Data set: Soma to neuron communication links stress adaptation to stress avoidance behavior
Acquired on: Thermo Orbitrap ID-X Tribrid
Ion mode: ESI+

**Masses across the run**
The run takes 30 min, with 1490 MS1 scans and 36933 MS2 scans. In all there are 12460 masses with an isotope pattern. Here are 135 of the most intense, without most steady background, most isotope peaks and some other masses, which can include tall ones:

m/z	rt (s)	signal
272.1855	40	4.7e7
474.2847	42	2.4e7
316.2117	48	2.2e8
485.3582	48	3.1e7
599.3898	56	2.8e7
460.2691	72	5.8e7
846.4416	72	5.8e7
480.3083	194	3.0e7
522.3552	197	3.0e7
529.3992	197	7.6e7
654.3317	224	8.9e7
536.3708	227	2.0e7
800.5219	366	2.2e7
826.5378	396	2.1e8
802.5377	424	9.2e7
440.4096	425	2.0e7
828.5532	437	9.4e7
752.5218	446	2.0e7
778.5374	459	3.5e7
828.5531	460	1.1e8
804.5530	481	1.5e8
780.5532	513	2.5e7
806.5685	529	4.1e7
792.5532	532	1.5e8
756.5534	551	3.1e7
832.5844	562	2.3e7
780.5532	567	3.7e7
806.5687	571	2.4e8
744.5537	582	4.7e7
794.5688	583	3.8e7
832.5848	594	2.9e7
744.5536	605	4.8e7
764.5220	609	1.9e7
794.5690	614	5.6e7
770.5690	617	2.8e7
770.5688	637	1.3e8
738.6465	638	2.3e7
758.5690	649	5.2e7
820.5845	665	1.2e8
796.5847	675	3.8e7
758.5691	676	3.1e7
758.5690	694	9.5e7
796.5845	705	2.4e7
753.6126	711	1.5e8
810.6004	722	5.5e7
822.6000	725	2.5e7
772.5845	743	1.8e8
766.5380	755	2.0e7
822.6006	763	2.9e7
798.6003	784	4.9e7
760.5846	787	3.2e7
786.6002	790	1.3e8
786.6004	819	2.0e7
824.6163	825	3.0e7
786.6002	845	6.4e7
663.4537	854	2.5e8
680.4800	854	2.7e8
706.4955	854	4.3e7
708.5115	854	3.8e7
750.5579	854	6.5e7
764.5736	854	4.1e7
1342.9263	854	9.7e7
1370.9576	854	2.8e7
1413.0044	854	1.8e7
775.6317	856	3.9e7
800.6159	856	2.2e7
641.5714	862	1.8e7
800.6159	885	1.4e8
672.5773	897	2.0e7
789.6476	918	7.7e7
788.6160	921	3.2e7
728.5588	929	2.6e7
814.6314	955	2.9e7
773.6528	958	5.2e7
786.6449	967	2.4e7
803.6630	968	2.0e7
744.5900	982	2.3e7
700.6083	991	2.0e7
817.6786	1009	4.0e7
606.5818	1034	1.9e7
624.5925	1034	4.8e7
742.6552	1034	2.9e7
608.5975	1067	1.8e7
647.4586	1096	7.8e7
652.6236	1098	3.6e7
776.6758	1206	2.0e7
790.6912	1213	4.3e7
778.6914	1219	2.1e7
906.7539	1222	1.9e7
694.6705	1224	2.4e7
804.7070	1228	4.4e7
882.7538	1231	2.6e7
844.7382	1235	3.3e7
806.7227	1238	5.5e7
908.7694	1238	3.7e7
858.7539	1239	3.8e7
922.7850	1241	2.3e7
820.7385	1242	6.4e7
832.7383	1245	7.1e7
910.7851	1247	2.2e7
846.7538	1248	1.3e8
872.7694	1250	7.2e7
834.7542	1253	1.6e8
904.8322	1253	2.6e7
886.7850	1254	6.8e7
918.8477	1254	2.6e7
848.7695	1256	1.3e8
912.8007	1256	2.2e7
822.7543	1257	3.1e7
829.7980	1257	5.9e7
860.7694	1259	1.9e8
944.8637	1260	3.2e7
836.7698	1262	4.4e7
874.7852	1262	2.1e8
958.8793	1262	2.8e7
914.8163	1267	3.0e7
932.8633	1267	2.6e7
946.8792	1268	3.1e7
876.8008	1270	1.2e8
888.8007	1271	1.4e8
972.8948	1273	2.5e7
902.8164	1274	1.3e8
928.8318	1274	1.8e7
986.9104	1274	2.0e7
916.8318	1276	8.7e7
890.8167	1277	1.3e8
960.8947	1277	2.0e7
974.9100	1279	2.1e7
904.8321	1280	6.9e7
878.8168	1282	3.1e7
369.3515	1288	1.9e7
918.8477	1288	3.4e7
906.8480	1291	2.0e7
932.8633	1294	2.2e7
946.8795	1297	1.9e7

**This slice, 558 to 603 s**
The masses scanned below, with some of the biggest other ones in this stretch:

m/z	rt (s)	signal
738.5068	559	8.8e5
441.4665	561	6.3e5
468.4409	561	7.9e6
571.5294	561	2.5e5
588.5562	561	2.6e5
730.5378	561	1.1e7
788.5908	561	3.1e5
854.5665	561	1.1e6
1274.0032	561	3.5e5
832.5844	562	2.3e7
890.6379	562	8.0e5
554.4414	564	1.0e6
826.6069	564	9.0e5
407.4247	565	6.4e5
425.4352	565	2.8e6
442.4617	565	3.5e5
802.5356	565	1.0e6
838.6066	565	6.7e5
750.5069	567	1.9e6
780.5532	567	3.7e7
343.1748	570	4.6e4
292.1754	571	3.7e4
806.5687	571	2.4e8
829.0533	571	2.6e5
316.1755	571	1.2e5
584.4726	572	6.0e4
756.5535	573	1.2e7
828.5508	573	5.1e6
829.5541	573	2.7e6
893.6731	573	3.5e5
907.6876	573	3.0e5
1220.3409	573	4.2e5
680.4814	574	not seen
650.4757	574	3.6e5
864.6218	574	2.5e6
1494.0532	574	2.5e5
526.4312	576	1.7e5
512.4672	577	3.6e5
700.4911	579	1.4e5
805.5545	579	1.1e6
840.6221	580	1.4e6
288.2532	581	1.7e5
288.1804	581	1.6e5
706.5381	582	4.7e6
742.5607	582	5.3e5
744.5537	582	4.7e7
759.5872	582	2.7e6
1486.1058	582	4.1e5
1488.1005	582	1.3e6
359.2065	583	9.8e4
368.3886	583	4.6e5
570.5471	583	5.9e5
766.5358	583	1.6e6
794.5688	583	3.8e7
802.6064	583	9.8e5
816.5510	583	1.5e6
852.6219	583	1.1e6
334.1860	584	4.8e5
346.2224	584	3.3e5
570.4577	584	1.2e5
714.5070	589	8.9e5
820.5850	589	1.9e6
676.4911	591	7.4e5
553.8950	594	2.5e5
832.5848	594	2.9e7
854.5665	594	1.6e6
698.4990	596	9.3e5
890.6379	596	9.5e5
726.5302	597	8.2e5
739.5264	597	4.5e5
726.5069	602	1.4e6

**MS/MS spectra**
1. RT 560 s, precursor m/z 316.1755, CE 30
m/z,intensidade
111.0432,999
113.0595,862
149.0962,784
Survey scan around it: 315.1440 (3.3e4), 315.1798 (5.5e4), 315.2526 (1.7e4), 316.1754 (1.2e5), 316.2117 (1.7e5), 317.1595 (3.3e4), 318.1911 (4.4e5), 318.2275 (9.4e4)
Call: Ion formula probably C15H26NO6+. The spectrum may be mixed.
Fragment ions:
149.0962 = C10H13O+ (loss of C5H13NO5)
113.0595 = C6H9O2+
111.0432 = C6H7O2+

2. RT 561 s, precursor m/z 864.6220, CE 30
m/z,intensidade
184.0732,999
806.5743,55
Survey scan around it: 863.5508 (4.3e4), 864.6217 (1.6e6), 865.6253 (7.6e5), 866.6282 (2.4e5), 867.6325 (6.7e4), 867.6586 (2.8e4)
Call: Ion formula probably C48H87N3O8P+. Another ion of the same compound would help confirm this.
Fragment ions:
184.0732 = C5H15NO4P+

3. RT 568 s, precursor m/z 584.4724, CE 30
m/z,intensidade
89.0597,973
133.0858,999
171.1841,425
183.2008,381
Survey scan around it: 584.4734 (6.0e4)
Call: Likely formula C30H62O9 ([M+NH4]+, ion C30H66NO9+).
Fragment ions:
133.0858 = C6H13O3+
89.0597 = C4H9O2+
Structure candidates for C30H62O9 [M+NH4]+, most likely first:
CCCCCCCCCCCCCCOCCOCCOCCOCCOCCOCCOCCOCCO, p=0.26
other, p=0.74

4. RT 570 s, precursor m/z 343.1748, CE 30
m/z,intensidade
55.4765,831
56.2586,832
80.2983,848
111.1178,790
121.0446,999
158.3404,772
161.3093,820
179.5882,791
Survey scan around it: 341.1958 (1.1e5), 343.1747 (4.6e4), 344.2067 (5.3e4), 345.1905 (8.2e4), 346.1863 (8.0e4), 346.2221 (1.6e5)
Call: Ion formula probably C17H27O7+. Another ion of the same compound would help confirm this. Some main peaks are unassigned, so the spectrum may be mixed.

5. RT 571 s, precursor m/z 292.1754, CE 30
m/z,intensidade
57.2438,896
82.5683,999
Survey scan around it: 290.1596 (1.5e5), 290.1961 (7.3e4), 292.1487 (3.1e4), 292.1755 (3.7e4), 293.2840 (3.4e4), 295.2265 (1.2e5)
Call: Ion formula probably C13H26NO6+. Another ion of the same compound would help confirm this. Some main peaks are unassigned, so the spectrum may be mixed.

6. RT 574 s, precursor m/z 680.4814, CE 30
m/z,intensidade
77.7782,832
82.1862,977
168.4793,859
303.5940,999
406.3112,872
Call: Ion formula probably C42H67NO4P+. Another ion of the same compound would help confirm this. Some main peaks are unassigned, so the spectrum may be mixed.

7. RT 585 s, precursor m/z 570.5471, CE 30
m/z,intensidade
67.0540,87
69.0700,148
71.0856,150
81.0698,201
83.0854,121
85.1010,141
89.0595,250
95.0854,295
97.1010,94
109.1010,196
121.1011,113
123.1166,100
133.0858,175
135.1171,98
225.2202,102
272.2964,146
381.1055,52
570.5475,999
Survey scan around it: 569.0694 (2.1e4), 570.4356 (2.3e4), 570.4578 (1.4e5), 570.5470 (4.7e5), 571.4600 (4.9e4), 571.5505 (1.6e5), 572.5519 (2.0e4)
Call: Fragments with one fitting formula: 133.0858 C6H13O3+, 123.1166 C9H15+, 121.1011 C9H13+, 109.1010 C8H13+, 97.1010 C7H13+, 95.0854 C7H11+, 89.0595 C4H9O2+, 85.1010 C6H13+, 83.0854 C6H11+, 81.0698 C6H9+, 71.0856 C5H11+, 69.0700 C5H9+, 67.0540 C5H7+. Often a marker: 133.0858 (polyethylene glycol unit), 89.0595 (polyethylene glycol unit); isomers are possible.

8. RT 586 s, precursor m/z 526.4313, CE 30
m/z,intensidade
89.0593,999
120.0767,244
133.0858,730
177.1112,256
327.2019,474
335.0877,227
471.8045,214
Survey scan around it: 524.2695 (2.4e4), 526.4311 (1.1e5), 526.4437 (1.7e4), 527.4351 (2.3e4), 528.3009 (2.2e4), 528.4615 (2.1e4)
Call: Likely formula C27H56O8 ([M+NH4]+, ion C27H60NO8+). Class: Organooxygen compounds.
Structure candidates for C27H56O8 [M+NH4]+, most likely first:
CCCCCCCCCCCCCOCCOCCOCCOCCOCCOCCOCCO, p=0.19
CCCCCCCCCCCC(C)OCCOCCOCCOCCOCCOCCOCCO (in silico), p=0.10
other, p=0.71

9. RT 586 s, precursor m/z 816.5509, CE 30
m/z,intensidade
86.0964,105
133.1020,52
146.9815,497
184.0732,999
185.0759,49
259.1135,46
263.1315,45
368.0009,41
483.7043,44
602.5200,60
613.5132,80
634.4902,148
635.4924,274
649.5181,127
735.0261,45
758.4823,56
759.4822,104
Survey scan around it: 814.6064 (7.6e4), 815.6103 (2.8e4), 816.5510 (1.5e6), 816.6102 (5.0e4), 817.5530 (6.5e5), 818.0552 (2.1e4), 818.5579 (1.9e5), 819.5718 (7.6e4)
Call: Ion formula probably C45H80NNaO8P+. Class: Glycerophospholipids.
Fragment ions:
649.5181 = C43H69O4+
634.4902 = C40H67NaO4+•
146.9815 = C2H5NaO4P+
86.0964 = C5H12N+

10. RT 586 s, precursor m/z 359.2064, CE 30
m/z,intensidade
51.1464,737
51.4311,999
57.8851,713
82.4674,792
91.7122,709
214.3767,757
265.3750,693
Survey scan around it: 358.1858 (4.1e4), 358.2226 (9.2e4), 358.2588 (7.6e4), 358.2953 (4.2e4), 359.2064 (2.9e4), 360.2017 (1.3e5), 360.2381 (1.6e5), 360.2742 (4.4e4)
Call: Ion formula probably C18H31O7+. Another ion of the same compound would help confirm this. Some main peaks are unassigned, so the spectrum may be mixed.

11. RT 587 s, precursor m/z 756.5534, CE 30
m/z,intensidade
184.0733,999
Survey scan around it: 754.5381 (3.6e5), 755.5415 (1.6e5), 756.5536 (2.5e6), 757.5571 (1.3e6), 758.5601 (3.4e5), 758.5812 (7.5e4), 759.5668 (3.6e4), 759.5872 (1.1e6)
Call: Likely formula C42H78NO8P ([M+H]+, ion C42H79NO8P+). Class: Glycerophospholipids.
Fragment ions:
184.0733 = C5H15NO4P+

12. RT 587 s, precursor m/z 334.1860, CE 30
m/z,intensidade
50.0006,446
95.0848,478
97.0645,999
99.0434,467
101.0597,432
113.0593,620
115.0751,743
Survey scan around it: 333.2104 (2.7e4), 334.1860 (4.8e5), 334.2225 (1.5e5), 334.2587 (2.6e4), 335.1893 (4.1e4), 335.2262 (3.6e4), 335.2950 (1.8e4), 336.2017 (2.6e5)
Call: Likely formula C15H24O7 ([M+NH4]+, ion C15H28NO7+).
Fragment ions:
115.0751 = C6H11O2+
113.0593 = C6H9O2+
101.0597 = C5H9O2+
99.0434 = C5H7O2+
97.0645 = C6H9O+
95.0848 = C7H11+

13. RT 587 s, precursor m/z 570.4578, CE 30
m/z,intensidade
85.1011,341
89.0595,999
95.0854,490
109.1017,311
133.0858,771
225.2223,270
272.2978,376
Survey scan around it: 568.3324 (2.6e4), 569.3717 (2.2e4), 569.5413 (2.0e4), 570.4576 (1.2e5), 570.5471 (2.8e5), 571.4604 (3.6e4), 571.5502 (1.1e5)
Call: Likely formula C29H60O9 ([M+NH4]+, ion C29H64NO9+). Class: Organooxygen compounds. This scan alone may not settle the call. The spectrum may be mixed.
Fragment ions:
133.0858 = C6H13O3+
109.1017 = C8H13+
95.0854 = C7H11+
89.0595 = C4H9O2+
85.1011 = C6H13+
Structure candidates for C29H60O9 [M+NH4]+, most likely first:
CCCCCCCCCCCCCOCCOCCOCCOCCOCCOCCOCCOCCO, p=0.19
CCCCCCCCCCCCOCC(C)OCCOCCOCCOCCOCCOCCOCCO, p=0.03
CC(C)CCCCCCCCCCOCCOCCOCCOCCOCCOCCOCCOCCO, p=0.03
other, p=0.75

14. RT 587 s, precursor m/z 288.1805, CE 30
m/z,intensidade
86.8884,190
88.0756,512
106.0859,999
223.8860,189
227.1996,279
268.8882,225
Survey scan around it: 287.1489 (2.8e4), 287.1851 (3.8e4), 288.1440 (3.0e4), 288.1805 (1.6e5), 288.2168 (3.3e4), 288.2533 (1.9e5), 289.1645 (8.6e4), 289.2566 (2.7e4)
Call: Ion formula probably C14H26NO5+. This scan alone may not settle the call. The spectrum may be mixed.
Fragment ions:
106.0859 = C4H12NO2+ (loss of C10H14O3)
88.0756 = C4H10NO+

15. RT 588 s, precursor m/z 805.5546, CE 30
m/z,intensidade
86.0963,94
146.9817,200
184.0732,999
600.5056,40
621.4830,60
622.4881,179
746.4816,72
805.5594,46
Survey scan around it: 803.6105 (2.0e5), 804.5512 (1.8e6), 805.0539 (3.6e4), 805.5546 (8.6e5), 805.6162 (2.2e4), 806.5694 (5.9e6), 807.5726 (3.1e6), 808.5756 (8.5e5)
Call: Composition C44H80NNaO8P+; not identified further. Class: Glycerophospholipids. The selected precursor is its M+1 isotope peak.

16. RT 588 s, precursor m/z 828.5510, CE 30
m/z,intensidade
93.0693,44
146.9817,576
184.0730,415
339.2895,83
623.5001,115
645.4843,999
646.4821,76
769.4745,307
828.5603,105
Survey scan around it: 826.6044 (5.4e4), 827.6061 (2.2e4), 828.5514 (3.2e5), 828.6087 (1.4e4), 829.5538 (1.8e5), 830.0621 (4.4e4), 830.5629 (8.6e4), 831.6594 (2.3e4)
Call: Tentatively the lipid PC 38:6 (C46H80NO8P, [M+Na]+).
Fragment ions:
769.4745 = C43H71NaO8P+ (loss of C3H9N)
339.2895 = C21H39O3+
146.9817 = C2H5NaO4P+
93.0693 = C7H9+

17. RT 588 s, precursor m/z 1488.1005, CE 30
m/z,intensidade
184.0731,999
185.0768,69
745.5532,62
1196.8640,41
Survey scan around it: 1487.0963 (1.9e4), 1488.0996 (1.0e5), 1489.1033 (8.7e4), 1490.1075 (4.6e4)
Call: Ion formula probably C82H157N2O16P2+.
Fragment ions:
184.0731 = C5H15NO4P+

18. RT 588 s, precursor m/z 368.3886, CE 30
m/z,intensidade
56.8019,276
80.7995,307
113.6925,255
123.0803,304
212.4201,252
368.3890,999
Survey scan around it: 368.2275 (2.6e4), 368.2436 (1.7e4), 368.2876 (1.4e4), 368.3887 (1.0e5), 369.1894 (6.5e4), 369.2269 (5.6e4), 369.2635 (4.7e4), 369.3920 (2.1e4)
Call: Ion formula probably C24H50NO+. This scan alone may not settle the call.

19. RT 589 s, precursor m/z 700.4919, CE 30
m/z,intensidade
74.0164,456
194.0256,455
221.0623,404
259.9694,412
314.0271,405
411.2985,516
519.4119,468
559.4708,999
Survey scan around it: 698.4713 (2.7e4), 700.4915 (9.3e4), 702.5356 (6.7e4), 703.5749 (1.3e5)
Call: Lipid: PE 33:3 (C38H70NO8P, [M+H]+). Only the total of carbons and double bonds is known.
Fragment ions:
559.4708 = C36H63O4+ (loss of C2H8NO4P)

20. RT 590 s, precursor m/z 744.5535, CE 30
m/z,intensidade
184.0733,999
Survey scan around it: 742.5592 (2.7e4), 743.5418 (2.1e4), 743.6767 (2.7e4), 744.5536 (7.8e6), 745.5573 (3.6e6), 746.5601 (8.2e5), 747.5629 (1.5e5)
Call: Likely formula C41H78NO8P ([M+H]+, ion C41H79NO8P+). Class: Glycerophospholipids.
Fragment ions:
184.0733 = C5H15NO4P+

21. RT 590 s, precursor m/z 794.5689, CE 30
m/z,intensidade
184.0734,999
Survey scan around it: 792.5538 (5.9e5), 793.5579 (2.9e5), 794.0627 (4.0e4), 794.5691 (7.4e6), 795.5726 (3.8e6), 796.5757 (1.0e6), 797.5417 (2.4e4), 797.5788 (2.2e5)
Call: Likely formula C45H80NO8P ([M+H]+, ion C45H81NO8P+). Class: Glycerophospholipids.
Fragment ions:
184.0734 = C5H15NO4P+

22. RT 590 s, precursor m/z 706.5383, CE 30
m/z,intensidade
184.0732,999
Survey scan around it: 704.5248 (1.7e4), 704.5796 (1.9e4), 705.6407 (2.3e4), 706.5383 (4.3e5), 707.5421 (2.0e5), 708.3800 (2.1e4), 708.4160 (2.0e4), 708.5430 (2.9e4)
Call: PC 30:0, C38H76NO8P, [M+H]+; phosphatidylcholine by its class-specific fragments.
Fragment ions:
184.0732 = C5H15NO4P+

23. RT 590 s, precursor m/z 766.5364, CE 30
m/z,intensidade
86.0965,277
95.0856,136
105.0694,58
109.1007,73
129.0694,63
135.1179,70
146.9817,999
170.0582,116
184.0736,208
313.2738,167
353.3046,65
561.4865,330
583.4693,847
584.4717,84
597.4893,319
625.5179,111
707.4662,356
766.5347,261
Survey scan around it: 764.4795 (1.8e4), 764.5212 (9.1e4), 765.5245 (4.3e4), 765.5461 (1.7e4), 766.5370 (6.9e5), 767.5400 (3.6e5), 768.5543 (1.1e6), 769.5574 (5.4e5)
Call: Composition C41H78NNaO8P+; not identified further. Class: Glycerophospholipids.
Fragment ions:
766.5347 = precursor
561.4865 = C36H65O4+
353.3046 = C22H41O3+
313.2738 = C19H37O3+
146.9817 = C2H5NaO4P+
129.0694 = C10H9+
109.1007 = C8H13+
105.0694 = C8H9+
95.0856 = C7H11+
86.0965 = C5H12N+

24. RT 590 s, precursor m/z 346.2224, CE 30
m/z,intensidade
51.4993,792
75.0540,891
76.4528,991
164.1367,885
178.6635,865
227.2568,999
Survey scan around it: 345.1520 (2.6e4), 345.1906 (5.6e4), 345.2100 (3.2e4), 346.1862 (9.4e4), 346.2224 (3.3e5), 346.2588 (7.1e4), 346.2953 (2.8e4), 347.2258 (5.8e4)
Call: Ion formula probably C17H32NO6+. This scan alone may not settle the call. Some main peaks are unassigned, so the spectrum may be mixed.

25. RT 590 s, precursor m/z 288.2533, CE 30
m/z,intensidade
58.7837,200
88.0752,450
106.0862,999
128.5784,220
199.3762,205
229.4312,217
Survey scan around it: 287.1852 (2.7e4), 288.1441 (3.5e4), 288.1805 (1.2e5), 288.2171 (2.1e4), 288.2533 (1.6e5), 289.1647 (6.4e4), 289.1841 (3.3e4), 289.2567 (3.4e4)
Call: [M+H]+ of C16H33NO3; probably Lauryl diethanolamide, CCCCCCCCCCCC(=O)N(CCO)CCO or a near isomer. The spectrum may be mixed.
Fragment ions:
106.0862 = C4H12NO2+ (loss of C12H22O)
88.0752 = C4H10NO+
Structure candidates for C16H33NO3 [M+H]+, most likely first:
Lauryl diethanolamide, CCCCCCCCCCCC(=O)N(CCO)CCO, p=0.44
other, p=0.56

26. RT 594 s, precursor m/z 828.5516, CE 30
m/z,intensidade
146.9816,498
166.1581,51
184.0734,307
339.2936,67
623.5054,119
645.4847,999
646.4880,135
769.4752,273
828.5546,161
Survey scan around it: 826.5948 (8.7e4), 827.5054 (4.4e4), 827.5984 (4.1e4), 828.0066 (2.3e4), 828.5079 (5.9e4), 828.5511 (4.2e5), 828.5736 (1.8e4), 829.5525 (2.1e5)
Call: Likely formula C46H80NO8P ([M+Na]+, ion C46H80NNaO8P+). Class: Glycerophospholipids.
Fragment ions:
828.5546 = precursor
769.4752 = C43H71NaO8P+ (loss of C3H9N)
623.5054 = C44H65NO+•
166.1581 = C11H20N+
146.9816 = C2H5NaO4P+

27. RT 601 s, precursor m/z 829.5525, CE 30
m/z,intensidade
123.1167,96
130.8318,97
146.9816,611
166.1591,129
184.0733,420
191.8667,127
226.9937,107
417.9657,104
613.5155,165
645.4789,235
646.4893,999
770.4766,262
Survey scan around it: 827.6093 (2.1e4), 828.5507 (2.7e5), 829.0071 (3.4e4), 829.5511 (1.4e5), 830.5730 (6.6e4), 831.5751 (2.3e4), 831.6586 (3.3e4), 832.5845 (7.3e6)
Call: Ion formula probably C46H80NNaO8P+. The selected precursor is its M+1 isotope peak.

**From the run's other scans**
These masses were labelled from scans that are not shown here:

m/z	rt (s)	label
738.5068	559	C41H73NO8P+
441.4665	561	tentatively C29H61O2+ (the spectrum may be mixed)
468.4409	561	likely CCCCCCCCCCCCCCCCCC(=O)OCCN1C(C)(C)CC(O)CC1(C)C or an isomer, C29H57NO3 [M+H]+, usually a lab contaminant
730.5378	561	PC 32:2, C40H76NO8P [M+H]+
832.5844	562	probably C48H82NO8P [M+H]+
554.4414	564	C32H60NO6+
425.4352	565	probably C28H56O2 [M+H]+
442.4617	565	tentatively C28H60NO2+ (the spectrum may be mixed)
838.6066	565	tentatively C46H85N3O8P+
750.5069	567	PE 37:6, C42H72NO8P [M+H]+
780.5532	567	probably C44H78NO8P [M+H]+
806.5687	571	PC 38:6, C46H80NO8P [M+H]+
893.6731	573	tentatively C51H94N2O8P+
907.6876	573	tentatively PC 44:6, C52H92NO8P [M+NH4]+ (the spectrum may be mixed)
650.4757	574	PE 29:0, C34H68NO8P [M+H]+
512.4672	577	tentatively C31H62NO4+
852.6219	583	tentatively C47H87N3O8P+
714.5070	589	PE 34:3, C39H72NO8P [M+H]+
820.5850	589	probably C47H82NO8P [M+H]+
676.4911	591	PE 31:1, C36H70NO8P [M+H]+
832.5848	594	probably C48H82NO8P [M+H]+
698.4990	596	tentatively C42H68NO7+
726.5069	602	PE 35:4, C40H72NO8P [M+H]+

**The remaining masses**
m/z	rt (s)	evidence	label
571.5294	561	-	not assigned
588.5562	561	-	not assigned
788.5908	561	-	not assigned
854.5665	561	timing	probably [M+Na]+ of the molecule that gives 832.5844 (C48H82NO8P)
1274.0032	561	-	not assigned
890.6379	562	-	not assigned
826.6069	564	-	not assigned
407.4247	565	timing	probably [M+H-H2O]+ of the molecule that gives 425.4352 (C28H56O2)
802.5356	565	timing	probably [M+Na]+ of the molecule that gives 780.5532 (C44H78NO8P)
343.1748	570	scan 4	tentatively C17H27O7+ (the spectrum may be mixed)
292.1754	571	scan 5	tentatively C13H26NO6+ (the spectrum may be mixed)
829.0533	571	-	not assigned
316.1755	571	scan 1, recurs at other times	tentatively C15H26NO6+ (the spectrum may be mixed) (perhaps background, or a peak's tail)
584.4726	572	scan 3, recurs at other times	probably C30H62O9 [M+NH4]+ (perhaps background, or a peak's tail)
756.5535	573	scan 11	probably C42H78NO8P [M+H]+
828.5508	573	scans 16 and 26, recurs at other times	tentatively PC 38:6, C46H80NO8P [M+Na]+ (perhaps background, or a peak's tail)
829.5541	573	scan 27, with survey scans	probably an isotope peak of 828.5508
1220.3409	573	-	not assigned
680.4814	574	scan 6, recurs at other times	tentatively C42H67NO4P+ (the spectrum may be mixed) (not in the survey scan, so doubtful) (perhaps background, or a peak's tail)
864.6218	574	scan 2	tentatively C48H87N3O8P+
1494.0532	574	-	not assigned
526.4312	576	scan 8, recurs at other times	probably C27H56O8 [M+NH4]+ (perhaps background, or a peak's tail)
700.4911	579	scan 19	PE 33:3, C38H70NO8P [M+H]+
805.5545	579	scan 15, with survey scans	probably an isotope peak of 804.5511
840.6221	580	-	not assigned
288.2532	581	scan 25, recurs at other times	likely Lauryl diethanolamide or an isomer, C16H33NO3 [M+H]+ (the spectrum may be mixed), usually a lab contaminant (perhaps background, or a peak's tail)
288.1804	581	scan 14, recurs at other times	tentatively C14H26NO5+ (the spectrum may be mixed) (perhaps background, or a peak's tail)
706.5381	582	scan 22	PC 30:0, C38H76NO8P [M+H]+
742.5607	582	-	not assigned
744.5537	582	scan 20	probably C41H78NO8P [M+H]+
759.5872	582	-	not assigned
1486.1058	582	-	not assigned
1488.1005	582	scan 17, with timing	probably [2M+H]+ of the molecule that gives 744.5537 (C41H78NO8P)
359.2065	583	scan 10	tentatively C18H31O7+ (the spectrum may be mixed)
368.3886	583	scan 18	tentatively C24H50NO+
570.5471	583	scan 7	not assigned
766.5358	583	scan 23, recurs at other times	C41H78NNaO8P+ (perhaps background, or a peak's tail)
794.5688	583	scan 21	probably C45H80NO8P [M+H]+
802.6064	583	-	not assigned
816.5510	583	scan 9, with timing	probably [M+Na]+ of the molecule that gives 794.5688 (C45H80NO8P)
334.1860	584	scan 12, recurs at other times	probably C15H24O7 [M+NH4]+ (perhaps background, or a peak's tail)
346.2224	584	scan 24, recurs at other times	tentatively C17H32NO6+ (the spectrum may be mixed) (perhaps background, or a peak's tail)
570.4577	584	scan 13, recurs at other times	probably C29H60O9 [M+NH4]+ (the spectrum may be mixed) (perhaps background, or a peak's tail)
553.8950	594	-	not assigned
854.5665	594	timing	probably [M+Na]+ of the molecule that gives 832.5848 (C48H82NO8P)
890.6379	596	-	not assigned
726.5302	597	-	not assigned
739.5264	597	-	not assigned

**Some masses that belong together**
- At 562 s, 2 masses probably come from one molecule, C48H82NO8P: 832.5844 [M+H]+ and 854.5665 [M+Na]+.
- At 565 s, 2 masses probably come from one molecule, C28H56O2: 425.4352 [M+H]+ and 407.4247 [M+H-H2O]+.
- At 567 s, 2 masses probably come from one molecule, C44H78NO8P: 780.5532 [M+H]+ and 802.5356 [M+Na]+.
- At 582 s, 2 masses probably come from one molecule, C41H78NO8P: 744.5537 [M+H]+ and 1488.1005 [2M+H]+.
- At 583 s, 2 masses probably come from one molecule, C45H80NO8P: 794.5688 [M+H]+ and 816.5510 [M+Na]+.
- At 594 s, 2 masses probably come from one molecule, C48H82NO8P: 832.5848 [M+H]+ and 854.5665 [M+Na]+.